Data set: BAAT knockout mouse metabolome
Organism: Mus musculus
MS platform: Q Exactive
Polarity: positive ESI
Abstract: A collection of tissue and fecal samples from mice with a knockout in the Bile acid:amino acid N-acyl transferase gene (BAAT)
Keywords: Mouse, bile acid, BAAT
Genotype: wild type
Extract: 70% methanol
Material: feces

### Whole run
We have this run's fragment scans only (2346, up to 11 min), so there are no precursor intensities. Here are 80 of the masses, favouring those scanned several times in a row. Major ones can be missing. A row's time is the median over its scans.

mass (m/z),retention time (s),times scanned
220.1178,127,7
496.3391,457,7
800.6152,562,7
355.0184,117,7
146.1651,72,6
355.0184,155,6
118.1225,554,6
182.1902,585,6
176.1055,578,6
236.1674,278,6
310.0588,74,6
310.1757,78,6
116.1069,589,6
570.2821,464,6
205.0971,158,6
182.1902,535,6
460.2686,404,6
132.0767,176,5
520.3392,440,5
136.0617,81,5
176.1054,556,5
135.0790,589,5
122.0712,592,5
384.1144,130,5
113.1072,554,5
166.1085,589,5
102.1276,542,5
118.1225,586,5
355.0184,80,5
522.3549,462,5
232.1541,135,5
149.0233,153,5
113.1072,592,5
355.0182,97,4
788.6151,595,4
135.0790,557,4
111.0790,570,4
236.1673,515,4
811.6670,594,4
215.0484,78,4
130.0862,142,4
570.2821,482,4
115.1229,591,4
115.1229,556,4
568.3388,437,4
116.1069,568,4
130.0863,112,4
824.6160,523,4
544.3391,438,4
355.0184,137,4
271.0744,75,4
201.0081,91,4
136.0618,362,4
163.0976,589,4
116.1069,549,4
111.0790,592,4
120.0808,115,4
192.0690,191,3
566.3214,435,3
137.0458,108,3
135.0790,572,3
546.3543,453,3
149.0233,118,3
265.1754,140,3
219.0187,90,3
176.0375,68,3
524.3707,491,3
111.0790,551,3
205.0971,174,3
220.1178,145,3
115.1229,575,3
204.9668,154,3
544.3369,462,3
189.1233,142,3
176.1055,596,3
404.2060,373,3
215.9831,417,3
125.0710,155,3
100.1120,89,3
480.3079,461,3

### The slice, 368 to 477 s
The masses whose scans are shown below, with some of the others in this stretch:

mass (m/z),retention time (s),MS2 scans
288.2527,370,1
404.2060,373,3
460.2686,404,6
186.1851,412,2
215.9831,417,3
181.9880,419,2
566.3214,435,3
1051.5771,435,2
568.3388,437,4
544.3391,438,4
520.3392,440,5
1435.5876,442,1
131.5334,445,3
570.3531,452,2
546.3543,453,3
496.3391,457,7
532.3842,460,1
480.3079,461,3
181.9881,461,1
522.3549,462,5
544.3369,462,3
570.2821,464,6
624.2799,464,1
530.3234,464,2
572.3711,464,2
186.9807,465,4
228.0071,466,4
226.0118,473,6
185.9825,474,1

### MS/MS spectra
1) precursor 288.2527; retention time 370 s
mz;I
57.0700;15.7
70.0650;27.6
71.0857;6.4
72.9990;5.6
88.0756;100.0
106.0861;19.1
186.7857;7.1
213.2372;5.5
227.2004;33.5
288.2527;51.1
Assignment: Assigned product ions: 227.2004 C14H27O2+, 106.0861 C4H12NO2+, 88.0756 C4H10NO+, 71.0857 C5H11+, 70.0650 C4H8N+, 57.0700 C4H9+. Ion C16H34NO3+, likely [M+H]+ of C16H33NO3; structure open. Estimated probability 0.97. Class: Fatty Acyls.

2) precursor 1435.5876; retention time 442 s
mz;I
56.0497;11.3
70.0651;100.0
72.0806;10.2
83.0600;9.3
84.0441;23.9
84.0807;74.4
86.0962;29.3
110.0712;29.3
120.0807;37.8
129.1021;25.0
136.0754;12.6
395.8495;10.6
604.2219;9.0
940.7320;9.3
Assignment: Fragments with one fitting formula: 120.0807 C8H10N+, 110.0712 C5H8N3+, 86.0962 C5H12N+, 84.0807 C5H10N+, 70.0651 C4H8N+. Commonly read as 120.0807 (phenylalanine immonium), 110.0712 (histidine immonium), 86.0962 (leucine or isoleucine immonium), though other structures fit.

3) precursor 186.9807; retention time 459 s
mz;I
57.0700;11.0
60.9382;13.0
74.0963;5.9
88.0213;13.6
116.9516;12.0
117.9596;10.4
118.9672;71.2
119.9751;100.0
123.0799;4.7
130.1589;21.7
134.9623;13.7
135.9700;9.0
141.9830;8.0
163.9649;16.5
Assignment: Likely inorganic or metal-containing ion. Estimated probability 0.80.

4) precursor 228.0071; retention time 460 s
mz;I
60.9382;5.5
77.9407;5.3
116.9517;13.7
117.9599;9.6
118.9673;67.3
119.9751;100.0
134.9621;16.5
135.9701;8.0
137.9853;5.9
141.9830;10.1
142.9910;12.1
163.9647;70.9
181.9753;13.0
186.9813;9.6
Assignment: Likely inorganic or metal-containing ion. Estimated probability 0.80.

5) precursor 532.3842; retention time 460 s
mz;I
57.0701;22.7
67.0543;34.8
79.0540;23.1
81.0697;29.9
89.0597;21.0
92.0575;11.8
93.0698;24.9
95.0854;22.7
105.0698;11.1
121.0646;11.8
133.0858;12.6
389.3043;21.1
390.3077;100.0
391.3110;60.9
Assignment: Ion formula C28H54NO8+; adduct and structure open. Estimated probability 0.97. Class: Benzene and substituted derivatives. This scan alone may not settle the call.

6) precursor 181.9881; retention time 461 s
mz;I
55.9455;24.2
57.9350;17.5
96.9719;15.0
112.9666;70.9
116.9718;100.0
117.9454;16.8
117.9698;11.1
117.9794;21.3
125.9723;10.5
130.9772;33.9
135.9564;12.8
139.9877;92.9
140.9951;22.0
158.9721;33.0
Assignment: Likely inorganic or metal-containing ion. Estimated probability 0.80.

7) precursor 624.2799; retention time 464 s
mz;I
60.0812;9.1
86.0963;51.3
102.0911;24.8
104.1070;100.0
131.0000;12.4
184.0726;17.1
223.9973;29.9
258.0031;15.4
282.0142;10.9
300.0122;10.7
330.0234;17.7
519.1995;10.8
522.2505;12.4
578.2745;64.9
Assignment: Precursor loses CH2O2 to 578.2745. Fragments with one fitting formula: 104.1070 C5H14NO+, 102.0911 C5H12NO+, 86.0963 C5H12N+, 60.0812 C3H10N+. Commonly read as 104.1070 (choline), though other structures fit.

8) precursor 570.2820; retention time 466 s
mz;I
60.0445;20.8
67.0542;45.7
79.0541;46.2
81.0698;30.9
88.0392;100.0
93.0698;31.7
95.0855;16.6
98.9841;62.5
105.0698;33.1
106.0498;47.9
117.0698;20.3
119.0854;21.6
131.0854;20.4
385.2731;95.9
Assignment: Fragments: 385.2731 C25H37O3+, 106.0498 C3H8NO3+, 98.9841 H4O4P+, 88.0392 C3H6NO2+. A weak lead: LPS 22:6, C28H44NO9P, [M+H]+. Estimated probability 0.58.

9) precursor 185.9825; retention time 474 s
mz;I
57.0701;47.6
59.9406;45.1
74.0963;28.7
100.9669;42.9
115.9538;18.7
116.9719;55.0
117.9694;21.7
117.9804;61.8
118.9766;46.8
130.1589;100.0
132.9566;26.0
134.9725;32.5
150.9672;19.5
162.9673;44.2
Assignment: Likely inorganic or metal-containing ion. Estimated probability 0.80.

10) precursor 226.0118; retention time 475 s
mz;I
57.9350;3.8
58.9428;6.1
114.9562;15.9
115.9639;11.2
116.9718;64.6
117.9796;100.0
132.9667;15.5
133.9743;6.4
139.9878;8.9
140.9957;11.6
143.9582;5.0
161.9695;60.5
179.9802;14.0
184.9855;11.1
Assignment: Likely inorganic or metal-containing ion. Estimated probability 0.80.

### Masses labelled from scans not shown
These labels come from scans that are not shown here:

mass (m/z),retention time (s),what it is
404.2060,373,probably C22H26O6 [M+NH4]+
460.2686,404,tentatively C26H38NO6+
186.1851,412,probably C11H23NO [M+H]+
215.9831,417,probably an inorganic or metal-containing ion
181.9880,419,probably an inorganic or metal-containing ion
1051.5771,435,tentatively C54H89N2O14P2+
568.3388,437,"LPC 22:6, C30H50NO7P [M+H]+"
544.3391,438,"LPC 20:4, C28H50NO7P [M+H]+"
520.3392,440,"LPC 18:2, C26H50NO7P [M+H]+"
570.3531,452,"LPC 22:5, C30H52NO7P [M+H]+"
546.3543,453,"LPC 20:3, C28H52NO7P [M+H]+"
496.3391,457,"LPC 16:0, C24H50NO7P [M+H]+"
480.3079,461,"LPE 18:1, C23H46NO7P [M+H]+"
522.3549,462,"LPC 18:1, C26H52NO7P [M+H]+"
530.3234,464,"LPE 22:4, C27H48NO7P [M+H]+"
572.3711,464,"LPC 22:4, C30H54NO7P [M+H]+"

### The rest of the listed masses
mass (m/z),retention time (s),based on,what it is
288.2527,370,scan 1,probably C16H33NO3 [M+H]+
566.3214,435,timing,probably [M+Na]+ of the molecule that gives 544.3391 (LPC 20:4)
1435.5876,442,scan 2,unassigned
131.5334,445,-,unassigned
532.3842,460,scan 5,probably C28H54NO8+
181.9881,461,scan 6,probably an inorganic or metal-containing ion
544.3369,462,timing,probably [M+Na]+ of the molecule that gives 522.3549 (LPC 18:1)
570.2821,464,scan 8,"tentatively LPS 22:6, C28H44NO9P [M+H]+"
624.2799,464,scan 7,unassigned
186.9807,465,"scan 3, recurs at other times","probably an inorganic or metal-containing ion (perhaps background, or a peak's tail)"
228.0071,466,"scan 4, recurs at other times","probably an inorganic or metal-containing ion (perhaps background, or a peak's tail)"
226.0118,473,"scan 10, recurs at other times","probably an inorganic or metal-containing ion (perhaps background, or a peak's tail)"
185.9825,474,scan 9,probably an inorganic or metal-containing ion

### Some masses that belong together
- At 438 s, 2 masses probably come from one molecule, LPC 20:4 (C28H50NO7P): 544.3391 [M+H]+ and 566.3214 [M+Na]+.
- At 462 s, 2 masses probably come from one molecule, LPC 18:1 (C26H52NO7P): 522.3549 [M+H]+ and 544.3369 [M+Na]+.